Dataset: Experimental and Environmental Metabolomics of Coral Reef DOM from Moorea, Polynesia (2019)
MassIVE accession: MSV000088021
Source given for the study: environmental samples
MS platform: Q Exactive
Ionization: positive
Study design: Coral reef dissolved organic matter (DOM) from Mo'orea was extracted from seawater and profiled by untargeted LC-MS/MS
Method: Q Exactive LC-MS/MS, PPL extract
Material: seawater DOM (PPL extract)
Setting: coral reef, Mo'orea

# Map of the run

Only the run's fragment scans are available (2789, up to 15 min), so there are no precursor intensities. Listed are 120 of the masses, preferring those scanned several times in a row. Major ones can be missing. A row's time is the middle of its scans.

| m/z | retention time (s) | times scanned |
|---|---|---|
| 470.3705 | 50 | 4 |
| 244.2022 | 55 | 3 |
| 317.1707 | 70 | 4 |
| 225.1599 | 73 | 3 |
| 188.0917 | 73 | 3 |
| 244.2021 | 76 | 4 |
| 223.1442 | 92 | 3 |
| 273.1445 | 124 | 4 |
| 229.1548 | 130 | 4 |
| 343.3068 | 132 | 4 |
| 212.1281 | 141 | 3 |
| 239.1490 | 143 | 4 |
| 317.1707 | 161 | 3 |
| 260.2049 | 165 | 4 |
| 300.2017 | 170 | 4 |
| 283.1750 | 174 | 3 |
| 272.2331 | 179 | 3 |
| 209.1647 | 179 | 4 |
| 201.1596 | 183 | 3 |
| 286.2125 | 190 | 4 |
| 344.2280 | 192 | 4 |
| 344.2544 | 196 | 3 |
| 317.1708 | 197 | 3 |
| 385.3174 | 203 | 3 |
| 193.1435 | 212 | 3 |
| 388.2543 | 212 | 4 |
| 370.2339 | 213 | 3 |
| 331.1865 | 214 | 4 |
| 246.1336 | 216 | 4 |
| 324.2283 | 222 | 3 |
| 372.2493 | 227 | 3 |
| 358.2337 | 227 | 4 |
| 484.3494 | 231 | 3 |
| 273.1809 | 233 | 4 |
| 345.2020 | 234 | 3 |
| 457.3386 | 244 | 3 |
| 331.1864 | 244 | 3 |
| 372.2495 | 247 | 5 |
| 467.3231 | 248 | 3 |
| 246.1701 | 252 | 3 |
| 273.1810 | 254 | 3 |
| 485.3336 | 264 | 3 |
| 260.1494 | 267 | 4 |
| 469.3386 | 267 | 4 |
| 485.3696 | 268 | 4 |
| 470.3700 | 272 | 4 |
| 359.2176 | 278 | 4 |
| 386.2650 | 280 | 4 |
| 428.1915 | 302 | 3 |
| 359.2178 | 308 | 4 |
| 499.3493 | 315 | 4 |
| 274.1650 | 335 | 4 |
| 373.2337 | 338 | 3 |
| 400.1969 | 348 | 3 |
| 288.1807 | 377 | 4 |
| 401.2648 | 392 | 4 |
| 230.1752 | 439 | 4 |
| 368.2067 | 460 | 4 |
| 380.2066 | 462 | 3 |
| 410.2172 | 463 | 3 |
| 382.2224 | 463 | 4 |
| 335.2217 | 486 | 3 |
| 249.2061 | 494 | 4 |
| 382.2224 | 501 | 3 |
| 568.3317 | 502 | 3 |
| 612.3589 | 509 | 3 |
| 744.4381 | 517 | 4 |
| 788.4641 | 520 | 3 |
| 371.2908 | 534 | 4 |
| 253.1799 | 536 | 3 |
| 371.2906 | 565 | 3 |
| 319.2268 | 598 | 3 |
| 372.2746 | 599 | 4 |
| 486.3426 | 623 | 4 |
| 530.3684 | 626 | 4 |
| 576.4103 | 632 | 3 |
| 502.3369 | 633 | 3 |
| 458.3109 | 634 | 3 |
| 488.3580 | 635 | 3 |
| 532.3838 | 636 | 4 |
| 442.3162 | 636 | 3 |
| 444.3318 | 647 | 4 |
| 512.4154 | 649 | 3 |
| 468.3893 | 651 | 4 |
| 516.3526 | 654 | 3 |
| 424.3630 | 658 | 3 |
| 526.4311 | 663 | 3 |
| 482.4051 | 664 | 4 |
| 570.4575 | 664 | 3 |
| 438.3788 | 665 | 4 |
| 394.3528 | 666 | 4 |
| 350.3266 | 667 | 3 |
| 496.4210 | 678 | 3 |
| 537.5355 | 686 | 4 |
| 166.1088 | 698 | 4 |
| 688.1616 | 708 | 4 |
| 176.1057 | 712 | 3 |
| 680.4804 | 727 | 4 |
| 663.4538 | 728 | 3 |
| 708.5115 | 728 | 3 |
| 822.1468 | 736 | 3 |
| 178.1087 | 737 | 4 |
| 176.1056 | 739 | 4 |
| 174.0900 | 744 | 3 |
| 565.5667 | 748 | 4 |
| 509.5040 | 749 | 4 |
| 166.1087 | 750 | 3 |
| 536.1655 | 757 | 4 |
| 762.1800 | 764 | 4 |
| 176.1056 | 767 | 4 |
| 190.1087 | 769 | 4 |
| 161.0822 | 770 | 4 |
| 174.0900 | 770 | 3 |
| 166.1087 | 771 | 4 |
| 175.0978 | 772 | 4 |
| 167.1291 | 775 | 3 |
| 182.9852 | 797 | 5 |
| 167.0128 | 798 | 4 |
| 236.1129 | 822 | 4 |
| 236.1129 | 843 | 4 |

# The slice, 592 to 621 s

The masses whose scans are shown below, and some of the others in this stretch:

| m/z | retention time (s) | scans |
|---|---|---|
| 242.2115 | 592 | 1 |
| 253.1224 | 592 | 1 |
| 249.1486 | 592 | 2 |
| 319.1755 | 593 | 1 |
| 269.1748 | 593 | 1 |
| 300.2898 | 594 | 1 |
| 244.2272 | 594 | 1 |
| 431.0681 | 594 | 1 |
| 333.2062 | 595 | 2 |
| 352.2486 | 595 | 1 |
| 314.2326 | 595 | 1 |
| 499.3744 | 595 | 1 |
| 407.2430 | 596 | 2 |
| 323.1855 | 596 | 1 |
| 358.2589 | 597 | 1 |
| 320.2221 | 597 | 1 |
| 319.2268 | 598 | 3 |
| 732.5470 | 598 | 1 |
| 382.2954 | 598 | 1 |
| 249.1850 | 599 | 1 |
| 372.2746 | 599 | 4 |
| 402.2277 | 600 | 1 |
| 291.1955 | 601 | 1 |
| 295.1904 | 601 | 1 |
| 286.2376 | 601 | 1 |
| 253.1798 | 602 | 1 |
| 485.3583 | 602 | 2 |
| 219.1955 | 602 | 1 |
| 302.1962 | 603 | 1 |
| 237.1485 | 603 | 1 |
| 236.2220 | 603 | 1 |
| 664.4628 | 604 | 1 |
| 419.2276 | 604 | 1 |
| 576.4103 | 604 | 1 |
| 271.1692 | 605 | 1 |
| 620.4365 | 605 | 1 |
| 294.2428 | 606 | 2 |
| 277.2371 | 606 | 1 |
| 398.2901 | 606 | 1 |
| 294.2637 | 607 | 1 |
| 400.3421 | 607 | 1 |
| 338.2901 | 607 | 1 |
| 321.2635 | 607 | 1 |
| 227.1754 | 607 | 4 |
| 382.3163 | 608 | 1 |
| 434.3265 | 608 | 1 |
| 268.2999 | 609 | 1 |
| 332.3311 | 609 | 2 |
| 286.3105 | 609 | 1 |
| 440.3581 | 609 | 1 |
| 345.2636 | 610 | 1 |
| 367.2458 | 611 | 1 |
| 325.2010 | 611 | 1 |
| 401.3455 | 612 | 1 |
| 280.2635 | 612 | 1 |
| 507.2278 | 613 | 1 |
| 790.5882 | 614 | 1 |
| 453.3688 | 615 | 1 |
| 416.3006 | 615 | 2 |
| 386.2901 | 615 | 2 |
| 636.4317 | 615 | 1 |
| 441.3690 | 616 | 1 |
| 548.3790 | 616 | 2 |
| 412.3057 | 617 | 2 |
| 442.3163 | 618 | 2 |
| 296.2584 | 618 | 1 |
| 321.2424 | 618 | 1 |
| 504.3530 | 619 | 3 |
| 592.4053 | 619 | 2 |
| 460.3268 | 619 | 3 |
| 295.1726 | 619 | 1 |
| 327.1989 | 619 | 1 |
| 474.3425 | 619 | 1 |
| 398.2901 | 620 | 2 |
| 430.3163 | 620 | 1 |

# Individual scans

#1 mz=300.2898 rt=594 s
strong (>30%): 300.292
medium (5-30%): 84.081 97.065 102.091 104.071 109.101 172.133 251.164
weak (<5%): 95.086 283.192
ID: Ranked ion formulas (unconfirmed): C18H38NO2+ 0.68. If C18H38NO2+: peaks explained: 172.133 C9H18NO2+, 109.101 C8H13+, 104.071 C4H10NO2+, 102.091 C5H12NO+, 97.065 C6H9O+, 95.086 C7H11+, 84.081 C5H10N+. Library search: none.

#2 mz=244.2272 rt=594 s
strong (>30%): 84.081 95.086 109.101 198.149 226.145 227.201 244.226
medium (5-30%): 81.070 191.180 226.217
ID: Tentatively N-lauroylethanolamine, CCCCCCCCCCCC(=O)NCCO or a related isomer (C14H29NO2, [M+H]+).
Assigned peaks:
244.226 C14H30NO2+ (precursor)
227.201 C14H27O2+ (loss of NH3)
226.217 C14H28NO+ (loss of H2O)
191.180 C14H23+ (loss of 2 H2O + NH3)
109.101 C8H13+
95.086 C7H11+
84.081 C5H10N+
81.070 C6H9+
Chance of each structure for C14H29NO2 [M+H]+:
N-lauroylethanolamine, CCCCCCCCCCCC(=O)NCCO: 21%
none of these: 79%

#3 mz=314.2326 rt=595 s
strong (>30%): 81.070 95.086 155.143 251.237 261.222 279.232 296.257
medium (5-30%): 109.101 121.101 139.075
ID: Likely formula C17H28O4 ([M+NH4]+, ion C17H32NO4+).
Assigned peaks:
155.143 C10H19O+
139.075 C8H11O2+
121.101 C9H13+
109.101 C8H13+
95.086 C7H11+
81.070 C6H9+

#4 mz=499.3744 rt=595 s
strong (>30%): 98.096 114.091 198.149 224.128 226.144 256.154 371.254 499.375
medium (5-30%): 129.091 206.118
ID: Likely formula C27H50N2O6 ([M+H]+, ion C27H51N2O6+).
Assigned peaks:
499.375 C27H51N2O6+ (precursor)
371.254 C19H35N2O5+
256.154 C13H22NO4+
226.144 C12H20NO3+
224.128 C12H18NO3+
206.118 C12H16NO2+
198.149 C11H20NO2+
129.091 C7H13O2+
114.091 C6H12NO+
98.096 C6H12N+

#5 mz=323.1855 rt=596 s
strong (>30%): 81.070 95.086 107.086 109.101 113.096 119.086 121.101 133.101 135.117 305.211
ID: Ion formula C18H27O5+; adduct and structure open. A better scan would help confirm this.
Assigned peaks:
135.117 C10H15+
133.101 C10H13+
121.101 C9H13+
119.086 C9H11+
113.096 C7H13O+
109.101 C8H13+
107.086 C8H11+
95.086 C7H11+
81.070 C6H9+

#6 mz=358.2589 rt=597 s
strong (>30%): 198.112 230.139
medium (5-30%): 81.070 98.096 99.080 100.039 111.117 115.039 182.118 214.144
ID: Best ion formula, uncertain: C19H36NO5+.
Assigned peaks:
230.139 C11H20NO4+
214.144 C11H20NO3+
198.112 C10H16NO3+
182.118 C10H16NO2+
115.039 C5H7O3+
111.117 C8H15+
100.039 C4H6NO2+
99.080 C6H11O+
98.096 C6H12N+
81.070 C6H9+

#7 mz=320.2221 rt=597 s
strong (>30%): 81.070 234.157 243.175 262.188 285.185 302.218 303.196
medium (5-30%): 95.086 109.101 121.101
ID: Ion formula C19H30NO3+; adduct and structure open.
Assigned peaks:
303.196 C19H27O3+ (loss of NH3)
285.185 C19H25O2+ (loss of H2O + NH3)
243.175 C17H23O+ (loss of C2H7NO2)
121.101 C9H13+
109.101 C8H13+
95.086 C7H11+
81.070 C6H9+

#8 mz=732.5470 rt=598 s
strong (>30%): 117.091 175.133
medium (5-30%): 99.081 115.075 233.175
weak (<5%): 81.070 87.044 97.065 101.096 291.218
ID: Tentatively PPG (12), CC(O)COC(C)COC(C)COC(C)COC(C)COC(C)COC(C)COC(C)COC(C)COC(C)COC(C)COC(C)CO (C36H74O13, [M+NH4]+). Likely class: Organooxygen compounds.
Assigned peaks:
233.175 C12H25O4+
175.133 C9H19O3+
117.091 C6H13O2+
115.075 C6H11O2+
101.096 C6H13O+
99.081 C6H11O+
Chance of each structure for C36H74O13 [M+NH4]+:
PPG (12), CC(O)COC(C)COC(C)COC(C)COC(C)COC(C)COC(C)COC(C)COC(C)COC(C)COC(C)COC(C)CO: 67%
OCCCOCCCOCCCOCCCOCCCOCCCOCCCOCCCOCCCOCCCOCCCOCCCO: 5%
none of these: 28%

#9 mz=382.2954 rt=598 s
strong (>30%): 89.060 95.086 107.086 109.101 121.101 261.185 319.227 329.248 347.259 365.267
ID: Mass differences fit H2O + NH3 to 347.259. Ranked ion formulas (unconfirmed): C22H40NO4+ 0.89. If C22H40NO4+: peaks explained: 347.259 C22H35O3+, 329.248 C22H33O2+, 319.227 C20H31O3+, 121.101 C9H13+, 109.101 C8H13+, 107.086 C8H11+, 95.086 C7H11+. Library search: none.

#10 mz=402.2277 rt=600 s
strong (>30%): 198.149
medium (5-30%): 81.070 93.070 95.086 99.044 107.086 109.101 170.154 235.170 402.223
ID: Best ion formula, uncertain: C23H32NO5+.
Assigned peaks:
402.223 C23H32NO5+ (precursor)
235.170 C15H23O2+
198.149 C11H20NO2+
170.154 C10H20NO+
109.101 C8H13+
107.086 C8H11+
99.044 C5H7O2+
95.086 C7H11+
93.070 C7H9+
81.070 C6H9+

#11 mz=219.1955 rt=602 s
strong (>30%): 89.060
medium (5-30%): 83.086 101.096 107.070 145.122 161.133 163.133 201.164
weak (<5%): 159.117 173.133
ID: Tentatively 1-[2-(2-butoxyethoxy)ethoxy]butane, CCCCOCCOCCOCCCC or a related isomer (C12H26O3, [M+H]+). Likely class: Organooxygen compounds.
Assigned peaks:
163.133 C8H19O3+ (loss of C4H8)
145.122 C8H17O2+ (loss of C4H10O)
107.070 C4H11O3+
101.096 C6H13O+
83.086 C6H11+

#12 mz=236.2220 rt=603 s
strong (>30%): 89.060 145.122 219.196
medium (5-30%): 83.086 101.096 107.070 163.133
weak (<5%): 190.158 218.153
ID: Comes out with scan 11, and the two masses fit one molecule, C12H26O3, as [M+H]+ there and [M+NH4]+ here. Likely 1-[2-(2-butoxyethoxy)ethoxy]butane, CCCCOCCOCCOCCCC (C12H26O3, [M+NH4]+). Likely class: Organooxygen compounds.
Assigned peaks:
219.196 C12H27O3+ (loss of NH3)
163.133 C8H19O3+ (loss of C4H11N)
107.070 C4H11O3+
101.096 C6H13O+
83.086 C6H11+
Chance of each structure for C12H26O3 [M+NH4]+:
1-[2-(2-butoxyethoxy)ethoxy]butane, CCCCOCCOCCOCCCC: 80%
none of these: 20%

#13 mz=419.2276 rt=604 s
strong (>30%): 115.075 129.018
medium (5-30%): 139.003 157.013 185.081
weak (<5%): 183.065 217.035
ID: Tentatively CCCCOC(=O)COC(=O)CC(O)(CC(=O)OCCCC)C(=O)OCCCC or a related isomer (C20H34O9, [M+H]+). Likely class: Carboxylic acids and derivatives.
Assigned peaks:
185.081 C9H13O4+
157.013 C6H5O5+
129.018 C5H5O4+
115.075 C6H11O2+

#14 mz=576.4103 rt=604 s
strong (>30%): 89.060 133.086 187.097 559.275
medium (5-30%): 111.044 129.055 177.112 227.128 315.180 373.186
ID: Likely formula C30H54O9 ([M+NH4]+, ion C30H58NO9+). A better scan would help confirm this.
Assigned peaks:
315.180 C16H27O6+
227.128 C12H19O4+
187.097 C9H15O4+
177.112 C8H17O4+
133.086 C6H13O3+
129.055 C6H9O3+
111.044 C6H7O2+
89.060 C4H9O2+
Chance of each structure for C30H54O9 [M+NH4]+:
Anapoe-X-114, CC(C)(C)CC(C)(C)c1ccc(OCCOCCOCCOCCOCCOCCOCCOCCO)cc1: 11%
CCCCCCCCc1ccc(OCCOCCOCCOCCOCCOCCOCCOCCO)cc1: 7%
none of these: 82%

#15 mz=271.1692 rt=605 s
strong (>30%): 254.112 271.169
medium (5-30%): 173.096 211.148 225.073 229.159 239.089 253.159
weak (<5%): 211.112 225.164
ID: Ion formula C18H23O2+; adduct and structure open.

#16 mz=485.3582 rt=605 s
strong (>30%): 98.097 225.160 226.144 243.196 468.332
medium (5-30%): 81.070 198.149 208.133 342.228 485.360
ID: Ion formula C26H49N2O6+; adduct and structure open. Likely class: Fatty Acyls.
Assigned peaks:
485.360 C26H49N2O6+ (precursor)
468.332 C26H46NO6+ (loss of NH3)
342.228 C18H32NO5+
243.196 C14H27O3+
226.144 C12H20NO3+
225.160 C12H21N2O2+
208.133 C12H18NO2+
198.149 C11H20NO2+
98.097 C6H12N+
81.070 C6H9+

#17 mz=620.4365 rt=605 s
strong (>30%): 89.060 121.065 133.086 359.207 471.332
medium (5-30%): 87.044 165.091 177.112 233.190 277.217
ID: Tentatively CCCCCCCCc1ccc(OCCOCCOCCOCCOCCOCCOCCOCCOCCO)cc1 or a related isomer (C32H58O10, [M+NH4]+). Likely class: Benzene and substituted derivatives.
Assigned peaks:
471.332 C26H47O7+
359.207 C18H31O7+
277.217 C18H29O2+
233.190 C16H25O+
177.112 C8H17O4+
165.091 C10H13O2+
133.086 C6H13O3+
121.065 C8H9O+
89.060 C4H9O2+
87.044 C4H7O2+

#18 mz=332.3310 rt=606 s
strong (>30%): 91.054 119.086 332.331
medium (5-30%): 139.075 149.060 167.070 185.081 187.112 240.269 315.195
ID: Best ion formula, uncertain: C23H42N+.
Assigned peaks:
332.331 C23H42N+ (precursor)
240.269 C16H34N+ (loss of C7H8)
119.086 C9H11+
91.054 C7H7+

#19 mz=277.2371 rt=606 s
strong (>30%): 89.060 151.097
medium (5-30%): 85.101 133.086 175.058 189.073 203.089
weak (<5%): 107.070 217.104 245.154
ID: Likely 2-[2-(2-nonoxyethoxy)ethoxy]ethanol, CCCCCCCCCOCCOCCOCCO (C15H32O4, [M+H]+).
Assigned peaks:
151.097 C6H15O4+
107.070 C4H11O3+
85.101 C6H13+
Chance of each structure for C15H32O4 [M+H]+:
2-[2-(2-nonoxyethoxy)ethoxy]ethanol, CCCCCCCCCOCCOCCOCCO: 70%
2-[2-[2-(2-methyloctoxy)ethoxy]ethoxy]ethanol, CCCCCCC(C)COCCOCCOCCO: 3%
none of these: 27%

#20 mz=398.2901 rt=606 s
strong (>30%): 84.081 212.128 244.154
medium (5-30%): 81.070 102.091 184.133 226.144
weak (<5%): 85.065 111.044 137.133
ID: Ion formula C22H40NO5+; adduct and structure open.
Assigned peaks:
244.154 C12H22NO4+
226.144 C12H20NO3+
212.128 C11H18NO3+
184.133 C10H18NO2+
137.133 C10H17+
111.044 C6H7O2+
102.091 C5H12NO+
85.065 C5H9O+
84.081 C5H10N+
81.070 C6H9+

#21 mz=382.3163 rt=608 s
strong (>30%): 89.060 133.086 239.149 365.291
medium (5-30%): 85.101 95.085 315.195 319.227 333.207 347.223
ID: Likely formula C19H40O6 ([M+NH4]+, ion C19H44NO6+). Likely class: Organooxygen compounds. A better scan would help confirm this.
Assigned peaks:
365.291 C19H41O6+ (loss of NH3)
239.149 C10H23O6+
133.086 C6H13O3+
95.085 C7H11+
89.060 C4H9O2+
85.101 C6H13+

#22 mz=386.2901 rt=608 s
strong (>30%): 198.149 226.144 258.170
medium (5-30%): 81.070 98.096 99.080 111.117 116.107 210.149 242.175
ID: Ion formula C21H40NO5+; adduct and structure open.
Assigned peaks:
258.170 C13H24NO4+
242.175 C13H24NO3+
226.144 C12H20NO3+
210.149 C12H20NO2+
198.149 C11H20NO2+
116.107 C6H14NO+
111.117 C8H15+
99.080 C6H11O+
98.096 C6H12N+
81.070 C6H9+

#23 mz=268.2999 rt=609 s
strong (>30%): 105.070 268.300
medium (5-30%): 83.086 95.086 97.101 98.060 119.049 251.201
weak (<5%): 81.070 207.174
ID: Ion formula C18H38N+; adduct and structure open.

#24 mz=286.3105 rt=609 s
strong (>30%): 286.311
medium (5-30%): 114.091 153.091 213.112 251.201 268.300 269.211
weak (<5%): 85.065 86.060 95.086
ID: Ion formula C18H40NO+; adduct and structure open. A better scan would help confirm this.

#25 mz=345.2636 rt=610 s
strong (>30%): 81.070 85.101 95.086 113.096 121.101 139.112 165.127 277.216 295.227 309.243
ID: Tentatively the lipid FA 18:1;O3 methyl ester (C19H36O5, [M+H]+).
Assigned peaks:
309.243 C19H33O3+ (loss of 2 H2O)
295.227 C18H31O3+
277.216 C18H29O2+
165.127 C11H17O+
139.112 C9H15O+
121.101 C9H13+
113.096 C7H13O+
95.086 C7H11+
85.101 C6H13+
81.070 C6H9+

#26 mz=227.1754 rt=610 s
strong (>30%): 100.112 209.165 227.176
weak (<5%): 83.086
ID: Ion formula C12H23N2O2+; adduct and structure open.
Assigned peaks:
227.176 C12H23N2O2+ (precursor)
209.165 C12H21N2O+ (loss of H2O)
100.112 C6H14N+
83.086 C6H11+

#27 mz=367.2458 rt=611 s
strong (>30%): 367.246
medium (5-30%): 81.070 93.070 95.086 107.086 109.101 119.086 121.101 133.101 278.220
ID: Elutes with scan 25, and the two masses fit one molecule, C19H36O5, as [M+H]+ there and [M+Na]+ here. The ion is then C19H36NaO5+.
Assigned peaks:
367.246 C19H36NaO5+ (precursor)
133.101 C10H13+
121.101 C9H13+
119.086 C9H11+
109.101 C8H13+
107.086 C8H11+
95.086 C7H11+
93.070 C7H9+
81.070 C6H9+

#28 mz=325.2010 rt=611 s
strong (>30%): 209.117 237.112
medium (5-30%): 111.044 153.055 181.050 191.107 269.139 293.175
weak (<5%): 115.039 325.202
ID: Likely formula C18H28O5 ([M+H]+, ion C18H29O5+).
Assigned peaks:
325.202 C18H29O5+ (precursor)
293.175 C17H25O4+ (loss of CH4O)
269.139 C14H21O5+ (loss of C4H8)
237.112 C13H17O4+ (loss of C5H12O)
209.117 C12H17O3+
191.107 C12H15O2+
181.050 C9H9O4+
153.055 C8H9O3+
111.044 C6H7O2+

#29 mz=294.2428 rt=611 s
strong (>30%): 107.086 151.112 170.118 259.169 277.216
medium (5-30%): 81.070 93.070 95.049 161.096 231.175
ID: Best ion formula, uncertain: C18H32NO2+.
Assigned peaks:
277.216 C18H29O2+ (loss of NH3)
231.175 C16H23O+
170.118 C9H16NO2+
161.096 C11H13O+
151.112 C10H15O+
107.086 C8H11+
95.049 C6H7O+
93.070 C7H9+
81.070 C6H9+

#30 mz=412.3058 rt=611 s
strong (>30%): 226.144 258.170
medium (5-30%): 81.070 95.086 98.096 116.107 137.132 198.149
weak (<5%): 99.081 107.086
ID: Ion formula C23H42NO5+; adduct and structure open.
Assigned peaks:
258.170 C13H24NO4+
226.144 C12H20NO3+
198.149 C11H20NO2+
137.132 C10H17+
116.107 C6H14NO+
107.086 C8H11+
99.081 C6H11O+
98.096 C6H12N+
95.086 C7H11+
81.070 C6H9+

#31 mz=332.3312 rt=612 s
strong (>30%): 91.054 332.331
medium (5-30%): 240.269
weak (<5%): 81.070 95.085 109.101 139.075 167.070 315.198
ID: Ion formula C23H42N+; adduct and structure open. Likely class: Benzene and substituted derivatives.
Assigned peaks:
332.331 C23H42N+ (precursor)
240.269 C16H34N+ (loss of C7H8)
91.054 C7H7+

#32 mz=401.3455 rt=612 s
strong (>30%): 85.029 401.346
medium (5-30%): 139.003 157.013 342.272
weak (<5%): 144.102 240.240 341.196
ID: Ion formula C23H46NO4+; adduct and structure open. Likely class: Fatty Acyls. The selected precursor is its M+1 isotope peak.

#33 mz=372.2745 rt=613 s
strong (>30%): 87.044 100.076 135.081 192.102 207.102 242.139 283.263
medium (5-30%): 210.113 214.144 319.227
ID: Likely formula C20H37NO5 ([M+H]+, ion C20H38NO5+).
Assigned peaks:
319.227 C20H31O3+ (loss of 2 H2O + NH3)
283.263 C18H35O2+ (loss of C2H3NO3)
242.139 C12H20NO4+
214.144 C11H20NO3+
192.102 C11H14NO2+
135.081 C9H11O+
100.076 C5H10NO+
87.044 C4H7O2+

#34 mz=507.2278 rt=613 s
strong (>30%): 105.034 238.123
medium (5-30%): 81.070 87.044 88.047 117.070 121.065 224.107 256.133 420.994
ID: Likely formula C32H30N2O4 ([M+H]+, ion C32H31N2O4+). Likely class: Carboxylic acids and derivatives.
Assigned peaks:
256.133 C16H18NO2+
238.123 C16H16NO+
224.107 C15H14NO+
121.065 C8H9O+
117.070 C9H9+
105.034 C7H5O+
87.044 C4H7O2+
81.070 C6H9+
Chance of each structure for C32H30N2O4 [M+H]+:
Asperphenamate, O=C(NC(COC(=O)C(Cc1ccccc1)NC(=O)c1ccccc1)Cc1ccccc1)c1ccccc1: 16%
none of these: 84%

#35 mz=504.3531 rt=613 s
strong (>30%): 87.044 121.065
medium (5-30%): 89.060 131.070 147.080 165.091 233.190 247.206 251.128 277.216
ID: Likely formula C26H46O8 ([M+NH4]+, ion C26H50NO8+).
Assigned peaks:
277.216 C18H29O2+
251.128 C14H19O4+
247.206 C17H27O+
233.190 C16H25O+
165.091 C10H13O2+
147.080 C10H11O+
131.070 C6H11O3+
121.065 C8H9O+
89.060 C4H9O2+
87.044 C4H7O2+

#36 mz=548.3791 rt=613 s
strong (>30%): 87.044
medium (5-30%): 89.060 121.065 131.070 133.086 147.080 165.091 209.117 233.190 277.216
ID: Likely formula C28H50O9 ([M+NH4]+, ion C28H54NO9+).
Assigned peaks:
277.216 C18H29O2+
233.190 C16H25O+
209.117 C12H17O3+
165.091 C10H13O2+
147.080 C10H11O+
133.086 C6H13O3+
131.070 C6H11O3+
121.065 C8H9O+
89.060 C4H9O2+
87.044 C4H7O2+

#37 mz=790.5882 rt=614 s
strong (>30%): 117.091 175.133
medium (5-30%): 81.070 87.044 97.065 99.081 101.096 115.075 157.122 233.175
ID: Likely CC(O)COC(C)COC(C)COC(C)COC(C)COC(C)COC(C)COC(C)COC(C)COC(C)COC(C)COC(C)COC(C)CO (C39H80O14, [M+NH4]+). Likely class: Organooxygen compounds.
Assigned peaks:
233.175 C12H25O4+
175.133 C9H19O3+
157.122 C9H17O2+
117.091 C6H13O2+
115.075 C6H11O2+
101.096 C6H13O+
99.081 C6H11O+
97.065 C6H9O+
87.044 C4H7O2+
81.070 C6H9+
Chance of each structure for C39H80O14 [M+NH4]+:
CC(O)COC(C)COC(C)COC(C)COC(C)COC(C)COC(C)COC(C)COC(C)COC(C)COC(C)COC(C)COC(C)CO: 75%
none of these: 25%

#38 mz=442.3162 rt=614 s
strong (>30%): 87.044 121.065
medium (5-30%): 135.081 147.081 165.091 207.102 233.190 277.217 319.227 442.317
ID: Likely formula C24H40O6 ([M+NH4]+, ion C24H44NO6+).
Assigned peaks:
442.317 C24H44NO6+ (precursor)
277.217 C18H29O2+
233.190 C16H25O+
207.102 C12H15O3+
165.091 C10H13O2+
147.081 C10H11O+
135.081 C9H11O+
121.065 C8H9O+
87.044 C4H7O2+

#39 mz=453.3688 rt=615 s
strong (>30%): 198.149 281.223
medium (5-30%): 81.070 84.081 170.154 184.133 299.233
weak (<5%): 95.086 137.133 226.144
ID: Best ion formula, uncertain: C26H49N2O4+.
Assigned peaks:
299.233 C16H31N2O3+
281.223 C16H29N2O2+
198.149 C11H20NO2+
184.133 C10H18NO2+
170.154 C10H20NO+
84.081 C5H10N+
81.070 C6H9+

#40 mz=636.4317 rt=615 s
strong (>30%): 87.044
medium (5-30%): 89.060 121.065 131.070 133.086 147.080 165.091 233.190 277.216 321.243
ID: Best ion formula, uncertain: C32H62NO11+.
Assigned peaks:
321.243 C20H33O3+
277.216 C18H29O2+
233.190 C16H25O+
165.091 C10H13O2+
147.080 C10H11O+
133.086 C6H13O3+
131.070 C6H11O3+
121.065 C8H9O+
89.060 C4H9O2+
87.044 C4H7O2+

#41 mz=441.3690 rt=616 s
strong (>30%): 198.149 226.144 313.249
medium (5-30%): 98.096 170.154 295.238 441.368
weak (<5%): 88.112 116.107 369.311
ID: Ion formula C25H49N2O4+; adduct and structure open.
Assigned peaks:
441.368 C25H49N2O4+ (precursor)
369.311 C21H41N2O3+ (loss of C4H8O)
313.249 C17H33N2O3+
295.238 C17H31N2O2+
226.144 C12H20NO3+
198.149 C11H20NO2+
170.154 C10H20NO+
116.107 C6H14NO+
98.096 C6H12N+
88.112 C5H14N+

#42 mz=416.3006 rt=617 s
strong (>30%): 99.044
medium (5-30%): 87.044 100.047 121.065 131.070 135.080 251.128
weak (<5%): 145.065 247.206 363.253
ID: Best ion formula, uncertain: C22H42NO6+.
Assigned peaks:
145.065 C10H9O+
135.080 C9H11O+
131.070 C6H11O3+
121.065 C8H9O+
99.044 C5H7O2+
87.044 C4H7O2+

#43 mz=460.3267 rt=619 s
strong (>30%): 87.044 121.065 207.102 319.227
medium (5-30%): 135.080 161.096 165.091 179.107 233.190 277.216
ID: Likely formula C24H42O7 ([M+NH4]+, ion C24H46NO7+).
Assigned peaks:
233.190 C16H25O+
207.102 C12H15O3+
179.107 C11H15O2+
165.091 C10H13O2+
161.096 C11H13O+
135.080 C9H11O+
121.065 C8H9O+
87.044 C4H7O2+

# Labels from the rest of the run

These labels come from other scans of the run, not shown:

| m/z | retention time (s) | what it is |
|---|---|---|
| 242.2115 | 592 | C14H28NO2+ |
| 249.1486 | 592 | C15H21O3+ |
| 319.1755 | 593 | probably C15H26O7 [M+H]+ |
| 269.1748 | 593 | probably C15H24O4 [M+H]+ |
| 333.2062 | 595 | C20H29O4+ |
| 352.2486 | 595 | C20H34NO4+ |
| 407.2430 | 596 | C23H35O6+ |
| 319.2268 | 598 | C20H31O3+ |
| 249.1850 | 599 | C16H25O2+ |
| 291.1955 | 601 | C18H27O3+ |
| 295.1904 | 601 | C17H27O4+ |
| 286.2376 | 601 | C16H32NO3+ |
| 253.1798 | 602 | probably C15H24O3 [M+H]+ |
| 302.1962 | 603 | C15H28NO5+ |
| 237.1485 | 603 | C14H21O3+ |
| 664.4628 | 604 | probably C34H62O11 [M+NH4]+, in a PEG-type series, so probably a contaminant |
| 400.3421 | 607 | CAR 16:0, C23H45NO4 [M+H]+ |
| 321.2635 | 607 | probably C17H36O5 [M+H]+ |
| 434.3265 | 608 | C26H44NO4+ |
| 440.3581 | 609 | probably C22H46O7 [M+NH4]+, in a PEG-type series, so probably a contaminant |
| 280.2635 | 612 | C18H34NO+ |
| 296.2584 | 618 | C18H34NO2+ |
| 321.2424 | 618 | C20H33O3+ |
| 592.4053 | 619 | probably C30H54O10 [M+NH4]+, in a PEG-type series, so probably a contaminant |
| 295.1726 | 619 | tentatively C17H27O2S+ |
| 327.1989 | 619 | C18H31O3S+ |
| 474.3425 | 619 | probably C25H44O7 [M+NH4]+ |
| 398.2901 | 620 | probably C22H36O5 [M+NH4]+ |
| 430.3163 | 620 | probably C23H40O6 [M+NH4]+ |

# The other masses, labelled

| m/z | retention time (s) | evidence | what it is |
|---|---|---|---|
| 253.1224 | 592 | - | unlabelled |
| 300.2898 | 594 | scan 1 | unlabelled |
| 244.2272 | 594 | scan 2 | tentatively N-lauroylethanolamine or an isomer, C14H29NO2 [M+H]+, though it lies in a PEG-type series |
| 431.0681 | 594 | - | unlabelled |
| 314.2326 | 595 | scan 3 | probably C17H28O4 [M+NH4]+ |
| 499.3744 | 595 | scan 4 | probably C27H50N2O6 [M+H]+ |
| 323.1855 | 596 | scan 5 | probably C18H27O5+ |
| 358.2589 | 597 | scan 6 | tentatively C19H36NO5+ |
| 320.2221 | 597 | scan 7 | C19H30NO3+ |
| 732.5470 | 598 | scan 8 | tentatively PPG (12), C36H74O13 [M+NH4]+, usually a lab contaminant |
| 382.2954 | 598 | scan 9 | unlabelled |
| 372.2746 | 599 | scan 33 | probably C20H37NO5 [M+H]+, in a PEG-type series, so probably a contaminant |
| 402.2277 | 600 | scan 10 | tentatively C23H32NO5+ |
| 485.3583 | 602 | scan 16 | C26H49N2O6+ |
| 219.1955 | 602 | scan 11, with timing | probably [M+H]+ of the molecule that gives 236.2220 (likely 1-[2-(2-butoxyethoxy)ethoxy]butane), usually a lab contaminant |
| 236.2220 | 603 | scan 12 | likely 1-[2-(2-butoxyethoxy)ethoxy]butane, C12H26O3 [M+NH4]+, usually a lab contaminant |
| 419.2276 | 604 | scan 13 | tentatively CCCCOC(=O)COC(=O)CC(O)(CC(=O)OCCCC)C(=O)OCCCC or an isomer, C20H34O9 [M+H]+, usually a lab contaminant |
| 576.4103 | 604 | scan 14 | probably C30H54O9 [M+NH4]+, in a PEG-type series, so probably a contaminant |
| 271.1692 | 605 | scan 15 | probably C18H23O2+ |
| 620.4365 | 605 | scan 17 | tentatively CCCCCCCCc1ccc(OCCOCCOCCOCCOCCOCCOCCOCCOCCO)cc1 or an isomer, C32H58O10 [M+NH4]+, usually a lab contaminant |
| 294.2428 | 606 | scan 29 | tentatively C18H32NO2+ |
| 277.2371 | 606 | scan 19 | likely 2-[2-(2-nonoxyethoxy)ethoxy]ethanol, C15H32O4 [M+H]+, usually a lab contaminant |
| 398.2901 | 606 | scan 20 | C22H40NO5+ |
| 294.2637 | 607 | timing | probably [M+NH4]+ of the molecule that gives 277.2371 (likely 2-[2-(2-nonoxyethoxy)ethoxy]ethanol), usually a lab contaminant |
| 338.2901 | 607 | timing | probably [M+NH4]+ of the molecule that gives 321.2635 (C17H36O5) |
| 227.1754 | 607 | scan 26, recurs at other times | C12H23N2O2+ (perhaps background, or a peak's tail) |
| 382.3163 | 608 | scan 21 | probably C19H40O6 [M+NH4]+ |
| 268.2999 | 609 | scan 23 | probably C18H38N+ |
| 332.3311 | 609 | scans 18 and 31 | tentatively C23H42N+ |
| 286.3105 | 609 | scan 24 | probably C18H40NO+ |
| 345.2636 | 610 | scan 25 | tentatively FA 18:1;O3 methyl ester, C19H36O5 [M+H]+ |
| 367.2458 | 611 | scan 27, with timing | probably [M+Na]+ of the molecule that gives 345.2636 (tentatively FA 18:1;O3 methyl ester) |
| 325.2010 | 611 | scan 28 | probably C18H28O5 [M+H]+ |
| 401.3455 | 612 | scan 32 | perhaps an isotope peak of C23H46NO4+ |
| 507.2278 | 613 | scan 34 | probably C32H30N2O4 [M+H]+ |
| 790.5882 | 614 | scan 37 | likely CC(O)COC(C)COC(C)COC(C)COC(C)COC(C)COC(C)COC(C)COC(C)COC(C)COC(C)COC(C)COC(C)CO, C39H80O14 [M+NH4]+, usually a lab contaminant |
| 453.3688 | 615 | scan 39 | tentatively C26H49N2O4+ |
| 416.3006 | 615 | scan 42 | tentatively C22H42NO6+, in a PEG-type series, so probably a contaminant |
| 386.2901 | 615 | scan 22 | C21H40NO5+ |
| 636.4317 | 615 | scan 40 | tentatively C32H62NO11+, in a PEG-type series, so probably a contaminant |
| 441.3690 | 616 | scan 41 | C25H49N2O4+ |
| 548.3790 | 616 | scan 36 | probably C28H50O9 [M+NH4]+, in a PEG-type series, so probably a contaminant |
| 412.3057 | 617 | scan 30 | C23H42NO5+ |
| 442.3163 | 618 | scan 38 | probably C24H40O6 [M+NH4]+ |
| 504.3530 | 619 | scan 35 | probably C26H46O8 [M+NH4]+, in a PEG-type series, so probably a contaminant |
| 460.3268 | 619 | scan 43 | probably C24H42O7 [M+NH4]+, in a PEG-type series, so probably a contaminant |

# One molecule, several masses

- At 603 s, 2 masses probably come from one molecule, likely 1-[2-(2-butoxyethoxy)ethoxy]butane (C12H26O3), usually a lab contaminant: 236.2220 [M+NH4]+ and 219.1955 [M+H]+.
- At 606 s, 2 masses probably come from one molecule, likely 2-[2-(2-nonoxyethoxy)ethoxy]ethanol (C15H32O4), usually a lab contaminant: 277.2371 [M+H]+ and 294.2637 [M+NH4]+.
- At 607 s, 2 masses probably come from one molecule, C17H36O5: 321.2635 [M+H]+ and 338.2901 [M+NH4]+.
- At 610 s, 2 masses probably come from one molecule, tentatively FA 18:1;O3 methyl ester (C19H36O5): 345.2636 [M+H]+ and 367.2458 [M+Na]+.